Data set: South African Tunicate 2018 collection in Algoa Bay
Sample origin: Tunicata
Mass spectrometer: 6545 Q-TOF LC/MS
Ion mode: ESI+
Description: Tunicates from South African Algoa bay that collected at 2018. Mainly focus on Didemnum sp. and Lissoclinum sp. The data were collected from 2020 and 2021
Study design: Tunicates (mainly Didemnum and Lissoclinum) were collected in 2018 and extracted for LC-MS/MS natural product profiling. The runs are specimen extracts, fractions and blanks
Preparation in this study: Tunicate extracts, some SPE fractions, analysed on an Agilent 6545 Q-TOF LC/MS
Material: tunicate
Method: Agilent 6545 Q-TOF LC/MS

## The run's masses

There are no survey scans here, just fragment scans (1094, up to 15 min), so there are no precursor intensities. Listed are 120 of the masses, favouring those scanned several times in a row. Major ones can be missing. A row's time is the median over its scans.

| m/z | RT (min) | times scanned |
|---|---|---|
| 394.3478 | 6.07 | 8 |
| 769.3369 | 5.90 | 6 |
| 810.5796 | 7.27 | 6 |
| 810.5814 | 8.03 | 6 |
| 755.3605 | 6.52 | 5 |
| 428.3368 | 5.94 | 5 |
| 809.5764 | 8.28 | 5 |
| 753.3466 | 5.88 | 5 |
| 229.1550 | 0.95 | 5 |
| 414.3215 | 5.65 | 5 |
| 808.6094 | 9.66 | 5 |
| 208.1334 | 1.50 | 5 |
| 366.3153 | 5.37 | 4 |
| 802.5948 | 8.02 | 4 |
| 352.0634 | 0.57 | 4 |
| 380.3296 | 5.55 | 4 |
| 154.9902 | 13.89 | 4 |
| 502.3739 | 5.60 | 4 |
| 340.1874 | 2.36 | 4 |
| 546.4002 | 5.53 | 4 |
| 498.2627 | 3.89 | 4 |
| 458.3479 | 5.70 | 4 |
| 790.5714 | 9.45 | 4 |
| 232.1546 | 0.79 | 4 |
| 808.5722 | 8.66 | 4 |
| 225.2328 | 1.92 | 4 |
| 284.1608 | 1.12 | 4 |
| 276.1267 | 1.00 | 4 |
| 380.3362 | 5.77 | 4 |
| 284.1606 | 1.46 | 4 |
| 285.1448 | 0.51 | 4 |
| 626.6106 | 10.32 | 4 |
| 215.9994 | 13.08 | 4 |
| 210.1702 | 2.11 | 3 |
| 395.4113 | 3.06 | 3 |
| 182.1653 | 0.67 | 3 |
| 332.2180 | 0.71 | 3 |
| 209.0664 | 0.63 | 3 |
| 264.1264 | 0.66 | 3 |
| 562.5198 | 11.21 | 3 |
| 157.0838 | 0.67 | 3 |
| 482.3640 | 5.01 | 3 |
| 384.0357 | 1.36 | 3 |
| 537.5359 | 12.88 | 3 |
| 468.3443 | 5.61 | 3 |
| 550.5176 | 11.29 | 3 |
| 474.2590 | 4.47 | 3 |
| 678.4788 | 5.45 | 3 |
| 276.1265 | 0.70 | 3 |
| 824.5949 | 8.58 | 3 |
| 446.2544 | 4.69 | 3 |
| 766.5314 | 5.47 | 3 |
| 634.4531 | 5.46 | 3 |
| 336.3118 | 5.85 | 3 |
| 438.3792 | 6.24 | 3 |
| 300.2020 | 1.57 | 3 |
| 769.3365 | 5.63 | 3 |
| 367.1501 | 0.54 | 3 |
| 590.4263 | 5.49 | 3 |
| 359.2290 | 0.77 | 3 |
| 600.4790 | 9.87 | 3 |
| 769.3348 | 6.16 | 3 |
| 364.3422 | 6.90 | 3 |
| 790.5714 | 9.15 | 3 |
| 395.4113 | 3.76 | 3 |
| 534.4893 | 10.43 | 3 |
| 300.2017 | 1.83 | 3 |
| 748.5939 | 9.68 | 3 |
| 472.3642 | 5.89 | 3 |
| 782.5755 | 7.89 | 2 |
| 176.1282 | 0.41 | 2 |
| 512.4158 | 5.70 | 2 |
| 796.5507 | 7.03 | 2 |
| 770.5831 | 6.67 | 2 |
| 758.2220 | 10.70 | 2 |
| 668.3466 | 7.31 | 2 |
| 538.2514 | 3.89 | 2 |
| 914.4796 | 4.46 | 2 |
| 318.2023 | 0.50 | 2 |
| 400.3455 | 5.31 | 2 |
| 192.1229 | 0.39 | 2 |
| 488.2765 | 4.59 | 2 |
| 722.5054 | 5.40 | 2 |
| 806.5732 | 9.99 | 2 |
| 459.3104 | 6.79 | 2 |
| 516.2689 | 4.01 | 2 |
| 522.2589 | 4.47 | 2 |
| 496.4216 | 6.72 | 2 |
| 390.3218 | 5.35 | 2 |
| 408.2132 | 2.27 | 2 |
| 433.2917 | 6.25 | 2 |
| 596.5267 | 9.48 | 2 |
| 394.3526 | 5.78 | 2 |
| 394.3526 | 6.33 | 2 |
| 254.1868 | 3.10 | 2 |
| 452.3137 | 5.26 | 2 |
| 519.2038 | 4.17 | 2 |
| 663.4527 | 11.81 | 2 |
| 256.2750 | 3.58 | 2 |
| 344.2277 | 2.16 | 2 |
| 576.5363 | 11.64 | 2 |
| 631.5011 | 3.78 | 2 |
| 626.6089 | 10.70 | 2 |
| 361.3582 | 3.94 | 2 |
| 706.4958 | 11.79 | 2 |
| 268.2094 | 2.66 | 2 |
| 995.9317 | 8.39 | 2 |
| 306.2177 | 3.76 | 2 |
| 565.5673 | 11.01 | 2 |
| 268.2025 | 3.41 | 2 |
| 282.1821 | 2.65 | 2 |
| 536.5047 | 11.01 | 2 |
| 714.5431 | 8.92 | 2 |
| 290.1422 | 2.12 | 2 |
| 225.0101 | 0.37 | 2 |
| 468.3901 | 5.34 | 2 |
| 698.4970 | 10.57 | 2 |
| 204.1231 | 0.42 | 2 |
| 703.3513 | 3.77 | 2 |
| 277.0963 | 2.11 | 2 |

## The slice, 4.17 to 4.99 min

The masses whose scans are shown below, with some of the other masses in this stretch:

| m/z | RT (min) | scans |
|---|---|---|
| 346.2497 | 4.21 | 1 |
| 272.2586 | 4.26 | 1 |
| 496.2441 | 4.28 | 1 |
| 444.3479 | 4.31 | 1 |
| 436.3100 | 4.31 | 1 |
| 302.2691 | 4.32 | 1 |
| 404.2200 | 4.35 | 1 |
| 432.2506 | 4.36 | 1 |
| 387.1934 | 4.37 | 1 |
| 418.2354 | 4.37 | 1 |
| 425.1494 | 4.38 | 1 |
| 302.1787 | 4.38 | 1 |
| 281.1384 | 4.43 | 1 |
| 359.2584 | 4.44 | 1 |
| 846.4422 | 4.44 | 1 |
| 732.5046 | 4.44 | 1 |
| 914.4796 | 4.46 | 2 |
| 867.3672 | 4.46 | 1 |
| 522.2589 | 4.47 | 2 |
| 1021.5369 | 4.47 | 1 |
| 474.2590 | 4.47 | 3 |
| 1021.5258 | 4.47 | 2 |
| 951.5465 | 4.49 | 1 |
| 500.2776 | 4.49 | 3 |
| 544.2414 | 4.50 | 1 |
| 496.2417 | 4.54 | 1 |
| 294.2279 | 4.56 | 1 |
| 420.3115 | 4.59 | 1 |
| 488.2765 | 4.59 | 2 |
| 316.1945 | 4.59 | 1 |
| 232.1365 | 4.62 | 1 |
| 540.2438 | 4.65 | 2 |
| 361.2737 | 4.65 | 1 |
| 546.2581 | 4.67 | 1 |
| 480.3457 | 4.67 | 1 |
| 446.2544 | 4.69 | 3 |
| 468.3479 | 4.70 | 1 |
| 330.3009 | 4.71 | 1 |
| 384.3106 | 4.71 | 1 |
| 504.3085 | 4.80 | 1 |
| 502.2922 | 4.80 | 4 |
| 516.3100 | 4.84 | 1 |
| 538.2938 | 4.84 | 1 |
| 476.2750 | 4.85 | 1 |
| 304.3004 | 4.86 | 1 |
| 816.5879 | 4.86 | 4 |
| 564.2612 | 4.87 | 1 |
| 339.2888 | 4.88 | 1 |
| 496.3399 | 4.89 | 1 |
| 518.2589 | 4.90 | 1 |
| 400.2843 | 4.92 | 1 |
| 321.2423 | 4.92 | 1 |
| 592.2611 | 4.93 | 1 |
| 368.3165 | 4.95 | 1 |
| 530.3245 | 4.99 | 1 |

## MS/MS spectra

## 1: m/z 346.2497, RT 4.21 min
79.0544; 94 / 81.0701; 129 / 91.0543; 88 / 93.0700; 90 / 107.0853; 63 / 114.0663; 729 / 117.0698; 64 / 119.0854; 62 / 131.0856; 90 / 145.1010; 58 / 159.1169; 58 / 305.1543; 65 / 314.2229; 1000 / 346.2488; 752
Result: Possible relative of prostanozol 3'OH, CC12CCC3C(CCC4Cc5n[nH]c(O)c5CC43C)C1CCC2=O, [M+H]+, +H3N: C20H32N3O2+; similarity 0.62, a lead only. Tentative formulas, best first: C20H32N3O2+, score 0.34. Neutral losses: CH4O to 314.2229. By mass alone: 131.0856 C10H11+, 93.0700 C7H9+, 91.0543 C7H7+, 81.0701 C6H9+, 79.0544 C6H7+.

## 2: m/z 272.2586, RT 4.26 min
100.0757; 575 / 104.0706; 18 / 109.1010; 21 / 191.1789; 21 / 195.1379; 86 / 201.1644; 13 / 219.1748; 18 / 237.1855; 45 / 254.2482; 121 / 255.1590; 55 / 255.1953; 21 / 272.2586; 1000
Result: C16H34NO2+; most likely C16H33NO2 as [M+H]+. No structure assigned.

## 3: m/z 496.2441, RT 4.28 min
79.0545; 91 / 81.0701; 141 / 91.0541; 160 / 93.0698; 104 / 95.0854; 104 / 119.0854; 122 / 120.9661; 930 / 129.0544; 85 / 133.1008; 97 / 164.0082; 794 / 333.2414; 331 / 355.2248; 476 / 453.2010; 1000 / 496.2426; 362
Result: A weak lead: LPE 18:4, C23H40NO7P, [M+Na]+.

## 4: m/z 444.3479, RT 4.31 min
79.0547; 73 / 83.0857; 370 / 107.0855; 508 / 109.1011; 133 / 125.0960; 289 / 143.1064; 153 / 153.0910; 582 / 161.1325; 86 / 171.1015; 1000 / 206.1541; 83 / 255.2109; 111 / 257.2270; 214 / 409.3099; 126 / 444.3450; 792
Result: Best ion formula, uncertain: C28H46NO3+.

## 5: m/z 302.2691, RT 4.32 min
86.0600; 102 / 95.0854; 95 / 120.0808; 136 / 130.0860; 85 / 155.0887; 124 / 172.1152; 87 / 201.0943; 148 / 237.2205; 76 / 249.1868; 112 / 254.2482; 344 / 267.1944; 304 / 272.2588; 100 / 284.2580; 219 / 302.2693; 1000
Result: Best ion formula, uncertain: C17H36NO3+.

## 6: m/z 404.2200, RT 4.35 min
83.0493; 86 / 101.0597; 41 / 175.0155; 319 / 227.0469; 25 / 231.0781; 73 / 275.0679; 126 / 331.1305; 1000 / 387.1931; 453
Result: Likely metal adduct ion.

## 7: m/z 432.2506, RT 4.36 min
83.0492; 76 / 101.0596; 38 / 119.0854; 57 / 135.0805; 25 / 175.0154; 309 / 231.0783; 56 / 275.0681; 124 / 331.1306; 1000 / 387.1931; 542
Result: Tentative formulas, best first: C21H39NO6P+, score 0.33. Neutral losses: C2H7N to 387.1931. By mass alone: 119.0854 C9H11+.

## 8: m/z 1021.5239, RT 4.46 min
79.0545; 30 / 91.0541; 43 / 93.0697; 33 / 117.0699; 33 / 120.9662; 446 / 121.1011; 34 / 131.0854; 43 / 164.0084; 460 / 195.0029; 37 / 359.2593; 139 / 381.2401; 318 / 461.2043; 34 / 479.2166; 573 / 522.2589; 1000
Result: Best ion formula, uncertain: C50H84N2NaO14P2+. Another ion of the same compound would help confirm this.

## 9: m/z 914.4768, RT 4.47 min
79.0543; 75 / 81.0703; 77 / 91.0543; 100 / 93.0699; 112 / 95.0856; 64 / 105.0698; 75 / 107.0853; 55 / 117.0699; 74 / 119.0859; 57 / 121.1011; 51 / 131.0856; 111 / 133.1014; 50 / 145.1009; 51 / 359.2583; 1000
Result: By mass alone: 131.0856 C10H11+, 93.0699 C7H9+, 91.0543 C7H7+, 81.0703 C6H9+, 79.0543 C6H7+.

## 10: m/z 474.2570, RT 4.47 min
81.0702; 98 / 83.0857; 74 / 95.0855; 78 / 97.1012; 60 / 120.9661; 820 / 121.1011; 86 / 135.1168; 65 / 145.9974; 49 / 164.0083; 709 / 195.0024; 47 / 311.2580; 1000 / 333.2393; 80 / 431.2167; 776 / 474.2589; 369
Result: C21H42NNaO7P+; most likely C21H42NO7P as [M+Na]+. No structure assigned. Likely class: Glycerophospholipids.

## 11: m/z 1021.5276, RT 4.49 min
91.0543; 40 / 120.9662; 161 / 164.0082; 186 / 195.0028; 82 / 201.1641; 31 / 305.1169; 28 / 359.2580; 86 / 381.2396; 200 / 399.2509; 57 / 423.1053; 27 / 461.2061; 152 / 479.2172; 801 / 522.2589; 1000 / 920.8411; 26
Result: The ion is C50H84N2NaO14P2+. Likely class: Glycerophospholipids. Another ion of the same compound would help confirm this.

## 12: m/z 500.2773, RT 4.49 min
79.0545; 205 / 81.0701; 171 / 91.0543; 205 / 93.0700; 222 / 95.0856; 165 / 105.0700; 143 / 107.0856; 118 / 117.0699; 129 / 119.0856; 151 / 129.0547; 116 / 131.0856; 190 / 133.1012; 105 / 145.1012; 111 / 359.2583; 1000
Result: lysophosphatidylethanolamine; LPE 20:5; C25H42NO7P; [M+H]+. The chain is known only by its carbons and double bonds.

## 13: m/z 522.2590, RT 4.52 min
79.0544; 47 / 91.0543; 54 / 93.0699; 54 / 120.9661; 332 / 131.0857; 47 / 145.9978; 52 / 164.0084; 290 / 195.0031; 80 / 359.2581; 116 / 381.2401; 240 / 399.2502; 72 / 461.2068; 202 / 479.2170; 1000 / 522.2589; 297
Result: Elutes with scan 12, and together they fit one molecule, C25H42NO7P, as [M+H]+ there and [M+Na]+ here. Probably LPE 20:5, C25H42NO7P, as [M+Na]+.

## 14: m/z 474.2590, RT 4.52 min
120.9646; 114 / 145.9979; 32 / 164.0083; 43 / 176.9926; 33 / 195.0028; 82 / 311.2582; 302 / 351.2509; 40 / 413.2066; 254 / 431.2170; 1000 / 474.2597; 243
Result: A weak lead: LPE 16:1, C21H42NO7P, [M+Na]+.

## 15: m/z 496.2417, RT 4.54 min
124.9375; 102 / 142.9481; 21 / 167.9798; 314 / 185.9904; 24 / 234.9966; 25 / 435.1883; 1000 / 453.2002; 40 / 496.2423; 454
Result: Elutes with scan 14, and together they fit one molecule, C21H42NO7P, as [M+Na]+ there and [M+2Na-H]+ here. Without that clue: Tentative formulas, best first: C22H44NO5P2S+, score 0.56. The first would be C22H43NO5P2S as [M+H]+.

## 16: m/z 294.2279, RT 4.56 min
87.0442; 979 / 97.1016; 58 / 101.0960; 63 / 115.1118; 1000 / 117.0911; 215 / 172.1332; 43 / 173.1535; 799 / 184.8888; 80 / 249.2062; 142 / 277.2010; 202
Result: C14H32NO5+; most likely C14H28O5 as [M+NH4]+. No structure assigned.
Possible structures for C14H28O5 [M+NH4]+ (probability):
2-[2-(2-butoxypropoxy)propoxy]propyl formate, CCCCOC(C)COC(C)COC(C)COC=O (0.09)
CCCCOCC(C)OCC(C)OCC(C)OC=O (in silico) (0.07)
CCCCOCCCOCCCOCCCOC=O (in silico) (0.03)
2-[2-(2-butan-2-yloxypropoxy)propoxy]propyl formate, CCC(C)OC(C)COC(C)COC(C)COC=O (0.03)
not listed (0.78)

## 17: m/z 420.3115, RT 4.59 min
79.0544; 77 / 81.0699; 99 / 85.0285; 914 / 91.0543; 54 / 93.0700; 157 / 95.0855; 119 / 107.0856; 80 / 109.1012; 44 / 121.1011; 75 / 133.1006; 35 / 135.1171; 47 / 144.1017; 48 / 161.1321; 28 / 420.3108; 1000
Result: The ion is C25H42NO4+. Likely class: Fatty Acyls.

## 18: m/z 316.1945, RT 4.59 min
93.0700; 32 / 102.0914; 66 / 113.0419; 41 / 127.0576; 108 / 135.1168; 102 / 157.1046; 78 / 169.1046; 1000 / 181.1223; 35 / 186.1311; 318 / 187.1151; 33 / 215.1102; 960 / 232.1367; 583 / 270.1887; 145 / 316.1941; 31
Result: C16H30NO3S+; most likely C16H29NO3S as [M+H]+. No structure assigned.

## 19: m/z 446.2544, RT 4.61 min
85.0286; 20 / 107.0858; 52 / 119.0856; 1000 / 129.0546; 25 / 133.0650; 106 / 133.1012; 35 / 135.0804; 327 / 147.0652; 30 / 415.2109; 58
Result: C25H36NO6+; most likely C25H32O6 as [M+NH4]+. No structure assigned.
Possible structures for C25H32O6 [M+NH4]+ (probability):
Cc1ccc(C2OC(C(O)CO)C3OC(c4ccc(C)c(C)c4)OC(C)C3O2)cc1C (0.13)
Cc1ccc(C2OC3COC(c4ccc(C(C)C)cc4)OC3C(C(O)CO)O2)cc1C (0.09)
Cc1ccc(C2OCC3OC(c4ccc(C(C)C)cc4)OC(C(O)CO)C3O2)cc1C (0.05)
not listed (0.73)

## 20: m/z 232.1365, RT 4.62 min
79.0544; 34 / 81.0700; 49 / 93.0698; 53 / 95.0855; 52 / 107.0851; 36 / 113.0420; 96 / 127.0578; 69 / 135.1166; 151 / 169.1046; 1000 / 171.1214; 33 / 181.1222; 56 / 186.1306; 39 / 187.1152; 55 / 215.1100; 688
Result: The ion is C11H22NO2S+. Likely class: Carboxylic acids and derivatives.

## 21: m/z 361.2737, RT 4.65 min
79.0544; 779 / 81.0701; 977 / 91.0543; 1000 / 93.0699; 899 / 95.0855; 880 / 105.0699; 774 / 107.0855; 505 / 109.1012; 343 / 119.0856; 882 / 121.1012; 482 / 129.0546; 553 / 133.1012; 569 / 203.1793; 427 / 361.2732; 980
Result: The ion is C23H37O3+. Likely class: Fatty Acyls.

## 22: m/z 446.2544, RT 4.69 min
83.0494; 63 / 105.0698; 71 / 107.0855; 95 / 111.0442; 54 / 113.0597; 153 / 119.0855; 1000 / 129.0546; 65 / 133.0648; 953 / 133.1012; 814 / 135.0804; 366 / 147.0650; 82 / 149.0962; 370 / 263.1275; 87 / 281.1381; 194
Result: C25H36NO6+; most likely C25H32O6 as [M+NH4]+. No structure assigned.
Possible structures for C25H32O6 [M+NH4]+ (probability):
Cc1ccc(C2OC3COC(c4ccc(C(C)C)cc4)OC3C(C(O)CO)O2)cc1C (0.19)
Cc1ccc(C2OCC3OC(c4ccc(C(C)C)cc4)OC(C(O)CO)C3O2)cc1C (0.10)
Cc1ccc(C2OC(C(O)CO)C3OC(c4ccc(C)c(C)c4)OC(C)C3O2)cc1C (0.05)
not listed (0.66)

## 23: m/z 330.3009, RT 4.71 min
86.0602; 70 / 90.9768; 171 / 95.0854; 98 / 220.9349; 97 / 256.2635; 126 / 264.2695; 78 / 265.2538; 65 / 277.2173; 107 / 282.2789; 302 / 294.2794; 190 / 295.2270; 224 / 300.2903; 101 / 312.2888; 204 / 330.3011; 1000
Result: The ion is C19H40NO3+.

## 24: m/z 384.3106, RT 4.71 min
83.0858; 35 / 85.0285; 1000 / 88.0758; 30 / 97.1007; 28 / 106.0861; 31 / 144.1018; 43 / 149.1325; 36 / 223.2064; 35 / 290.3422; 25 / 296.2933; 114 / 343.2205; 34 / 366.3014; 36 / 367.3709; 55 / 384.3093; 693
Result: The ion is C22H42NO4+.

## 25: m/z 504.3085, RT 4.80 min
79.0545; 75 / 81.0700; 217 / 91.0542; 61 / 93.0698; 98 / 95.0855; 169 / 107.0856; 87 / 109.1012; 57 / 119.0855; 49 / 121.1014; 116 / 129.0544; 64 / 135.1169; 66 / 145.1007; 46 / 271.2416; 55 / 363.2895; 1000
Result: Level 3: LPE 20:3 | C25H46NO7P | [M+H]+.

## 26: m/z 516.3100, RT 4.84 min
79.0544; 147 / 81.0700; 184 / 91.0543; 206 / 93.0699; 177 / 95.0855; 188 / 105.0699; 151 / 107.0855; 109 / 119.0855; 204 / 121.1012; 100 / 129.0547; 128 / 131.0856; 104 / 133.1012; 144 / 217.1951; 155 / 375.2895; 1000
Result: LPE 21:4, C26H46NO7P, [M+H]+; lysophosphatidylethanolamine by its class-specific fragments.

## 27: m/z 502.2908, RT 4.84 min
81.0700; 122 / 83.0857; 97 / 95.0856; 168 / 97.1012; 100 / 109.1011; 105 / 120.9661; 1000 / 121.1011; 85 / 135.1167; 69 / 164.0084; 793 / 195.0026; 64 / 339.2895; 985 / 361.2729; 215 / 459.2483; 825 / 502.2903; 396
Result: The ion is C23H46NNaO7P+. Likely class: Glycerophospholipids.

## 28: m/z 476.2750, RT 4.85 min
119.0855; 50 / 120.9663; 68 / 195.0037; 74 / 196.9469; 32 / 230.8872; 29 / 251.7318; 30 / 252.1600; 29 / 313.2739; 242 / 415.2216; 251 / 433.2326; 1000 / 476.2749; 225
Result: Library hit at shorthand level: LPE 16:0 | C21H44NO7P | [M+Na]+. The spectrum gives chain length, not branching or attachment site. Class: lysophosphatidylethanolamine.

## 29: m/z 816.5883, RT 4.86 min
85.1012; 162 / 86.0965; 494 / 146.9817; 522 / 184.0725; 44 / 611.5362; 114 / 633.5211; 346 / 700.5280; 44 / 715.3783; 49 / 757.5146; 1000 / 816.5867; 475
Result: Best ion formula, uncertain: C46H84NNaO7P+.

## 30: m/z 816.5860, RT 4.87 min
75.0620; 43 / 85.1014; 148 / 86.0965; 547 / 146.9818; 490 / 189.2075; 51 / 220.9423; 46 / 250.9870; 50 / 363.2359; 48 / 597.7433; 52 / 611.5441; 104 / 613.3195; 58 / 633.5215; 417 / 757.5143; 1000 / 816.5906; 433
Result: Best ion formula, uncertain: C46H84NNaO7P+.

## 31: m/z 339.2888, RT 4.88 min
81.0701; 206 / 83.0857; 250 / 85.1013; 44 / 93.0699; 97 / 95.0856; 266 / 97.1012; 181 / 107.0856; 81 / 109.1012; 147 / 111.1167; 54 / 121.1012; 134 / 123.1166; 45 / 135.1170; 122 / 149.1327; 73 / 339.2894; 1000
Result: The ion is C21H39O3+. Likely class: Glycerolipids.

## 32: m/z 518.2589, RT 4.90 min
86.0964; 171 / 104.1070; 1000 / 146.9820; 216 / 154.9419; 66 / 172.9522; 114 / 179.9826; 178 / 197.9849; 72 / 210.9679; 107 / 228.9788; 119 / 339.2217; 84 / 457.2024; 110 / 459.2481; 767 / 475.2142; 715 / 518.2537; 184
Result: By mass alone: 104.1070 C5H14NO+, 86.0964 C5H12N+. Commonly read as 104.1070 (choline), 86.0964 (leucine or isoleucine immonium), though other structures fit.

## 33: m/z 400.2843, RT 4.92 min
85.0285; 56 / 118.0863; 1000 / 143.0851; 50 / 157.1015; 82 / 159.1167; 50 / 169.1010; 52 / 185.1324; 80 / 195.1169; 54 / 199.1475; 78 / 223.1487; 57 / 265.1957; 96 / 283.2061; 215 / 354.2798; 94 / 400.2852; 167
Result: The ion is C25H38NO3+. Likely class: Carboxylic acids and derivatives.

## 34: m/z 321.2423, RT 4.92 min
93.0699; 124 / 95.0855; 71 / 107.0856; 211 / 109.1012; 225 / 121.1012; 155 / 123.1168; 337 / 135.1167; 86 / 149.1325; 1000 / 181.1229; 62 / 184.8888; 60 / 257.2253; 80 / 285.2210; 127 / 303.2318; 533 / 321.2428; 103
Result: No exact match. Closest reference: 7-ethenyl-1,4a,7-trimethyl-3,4,4b,5,6,9,10,10a-octahydro-2H-phenanthrene-1-carboxylic acid, C=CC1(C)C=C2CCC3C(C)(C(=O)O)CCCC3(C)C2CC1 ([M+H]+ 303.2319), shifted by +18.0106 (+H2O). That gives C20H33O3+. The formula is firmer than the structure.

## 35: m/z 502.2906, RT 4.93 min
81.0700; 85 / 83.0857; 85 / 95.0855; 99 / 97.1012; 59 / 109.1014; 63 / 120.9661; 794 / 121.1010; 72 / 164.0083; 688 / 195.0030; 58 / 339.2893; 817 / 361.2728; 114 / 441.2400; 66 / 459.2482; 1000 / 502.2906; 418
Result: C23H46NNaO7P+; most likely C23H46NO7P as [M+Na]+. No structure assigned.

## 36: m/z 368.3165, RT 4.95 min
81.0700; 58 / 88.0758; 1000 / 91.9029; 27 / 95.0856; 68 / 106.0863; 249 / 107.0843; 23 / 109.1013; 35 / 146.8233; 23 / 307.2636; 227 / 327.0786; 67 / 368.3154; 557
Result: Lipid FA 18:2 amide of diethanolamine (C22H41NO3, [M+H]+); chains and positions are not fixed.

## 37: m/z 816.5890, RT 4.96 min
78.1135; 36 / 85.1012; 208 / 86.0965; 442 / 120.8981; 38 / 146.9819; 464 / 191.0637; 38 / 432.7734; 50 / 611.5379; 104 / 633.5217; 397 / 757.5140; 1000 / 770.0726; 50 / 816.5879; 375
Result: Best ion formula, uncertain: C46H84NNaO7P+.

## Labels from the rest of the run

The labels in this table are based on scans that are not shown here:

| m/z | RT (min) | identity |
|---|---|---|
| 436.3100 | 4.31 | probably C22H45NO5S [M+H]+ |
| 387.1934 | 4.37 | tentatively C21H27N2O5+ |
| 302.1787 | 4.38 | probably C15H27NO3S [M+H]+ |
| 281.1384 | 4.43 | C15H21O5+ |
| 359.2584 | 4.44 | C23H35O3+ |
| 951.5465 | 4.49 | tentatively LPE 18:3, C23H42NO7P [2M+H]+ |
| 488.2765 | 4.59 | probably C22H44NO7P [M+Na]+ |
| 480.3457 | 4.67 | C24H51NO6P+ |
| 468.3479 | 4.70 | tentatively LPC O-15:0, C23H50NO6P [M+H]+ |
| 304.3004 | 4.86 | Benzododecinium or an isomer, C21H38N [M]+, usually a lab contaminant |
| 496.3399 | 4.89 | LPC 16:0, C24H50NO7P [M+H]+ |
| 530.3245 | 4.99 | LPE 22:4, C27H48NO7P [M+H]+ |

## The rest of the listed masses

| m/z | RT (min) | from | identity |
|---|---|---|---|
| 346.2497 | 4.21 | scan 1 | unknown |
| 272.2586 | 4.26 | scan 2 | probably C16H33NO2 [M+H]+ |
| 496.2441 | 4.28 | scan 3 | tentatively LPE 18:4, C23H40NO7P [M+Na]+ |
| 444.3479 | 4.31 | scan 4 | tentatively C28H46NO3+ |
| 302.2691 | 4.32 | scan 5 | tentatively C17H36NO3+ |
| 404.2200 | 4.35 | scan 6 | probably a metal adduct ion |
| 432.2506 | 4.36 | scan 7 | unknown |
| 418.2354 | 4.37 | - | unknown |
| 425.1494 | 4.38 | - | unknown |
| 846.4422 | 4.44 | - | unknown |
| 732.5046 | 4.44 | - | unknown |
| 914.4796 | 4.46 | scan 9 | unknown |
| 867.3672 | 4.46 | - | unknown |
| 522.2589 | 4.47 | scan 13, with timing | probably [M+Na]+ of the molecule that gives 500.2776 (LPE 20:5) |
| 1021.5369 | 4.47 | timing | probably [2M+Na]+ of the molecule that gives 500.2776 (LPE 20:5) |
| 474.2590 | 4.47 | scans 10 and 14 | tentatively LPE 16:1, C21H42NO7P [M+Na]+ |
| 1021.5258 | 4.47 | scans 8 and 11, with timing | probably [2M+Na]+ of the molecule that gives 500.2776 (LPE 20:5) |
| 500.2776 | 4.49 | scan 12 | LPE 20:5, C25H42NO7P [M+H]+ |
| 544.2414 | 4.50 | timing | probably [M+2Na-H]+ of the molecule that gives 500.2776 (LPE 20:5) |
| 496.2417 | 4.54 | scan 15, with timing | probably [M+2Na-H]+ of the molecule that gives 474.2590 (tentatively LPE 16:1) |
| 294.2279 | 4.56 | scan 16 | probably C14H28O5 [M+NH4]+ |
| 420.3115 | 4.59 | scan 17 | C25H42NO4+ |
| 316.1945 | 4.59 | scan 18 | probably C16H29NO3S [M+H]+ |
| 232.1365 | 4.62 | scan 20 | C11H22NO2S+ |
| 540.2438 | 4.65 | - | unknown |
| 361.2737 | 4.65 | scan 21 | C23H37O3+ |
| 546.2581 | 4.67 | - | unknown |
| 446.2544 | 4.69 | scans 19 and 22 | probably C25H32O6 [M+NH4]+ |
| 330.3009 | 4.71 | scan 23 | C19H40NO3+ |
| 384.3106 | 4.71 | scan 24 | C22H42NO4+ |
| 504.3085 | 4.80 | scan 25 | LPE 20:3, C25H46NO7P [M+H]+ |
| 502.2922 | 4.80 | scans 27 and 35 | probably C23H46NO7P [M+Na]+ |
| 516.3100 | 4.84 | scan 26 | LPE 21:4, C26H46NO7P [M+H]+ |
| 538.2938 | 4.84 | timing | probably [M+Na]+ of the molecule that gives 516.3100 (LPE 21:4) |
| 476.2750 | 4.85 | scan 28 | putatively LPE 16:0, C21H44NO7P [M+Na]+ |
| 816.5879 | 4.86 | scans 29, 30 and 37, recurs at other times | tentatively C46H84NNaO7P+ (perhaps background, or a peak's tail) |
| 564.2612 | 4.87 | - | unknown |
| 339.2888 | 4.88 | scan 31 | C21H39O3+ |
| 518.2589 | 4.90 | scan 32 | unknown |
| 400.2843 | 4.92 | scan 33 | C25H38NO3+ |
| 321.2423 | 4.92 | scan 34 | C20H33O3+ |
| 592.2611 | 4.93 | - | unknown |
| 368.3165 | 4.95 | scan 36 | FA 18:2 amide of diethanolamine, C22H41NO3 [M+H]+, usually a lab contaminant |

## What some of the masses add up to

- At 4.47 min, 2 masses probably come from one molecule, tentatively LPE 16:1 (C21H42NO7P): 474.2590 [M+Na]+ and 496.2417 [M+2Na-H]+.
- At 4.49 min, 5 masses probably come from one molecule, LPE 20:5 (C25H42NO7P): 500.2776 [M+H]+, 522.2589 [M+Na]+, 544.2414 [M+2Na-H]+, 1021.5258 [2M+Na]+ and 1021.5369 [2M+Na]+.
- At 4.84 min, 2 masses probably come from one molecule, LPE 21:4 (C26H46NO7P): 516.3100 [M+H]+ and 538.2938 [M+Na]+.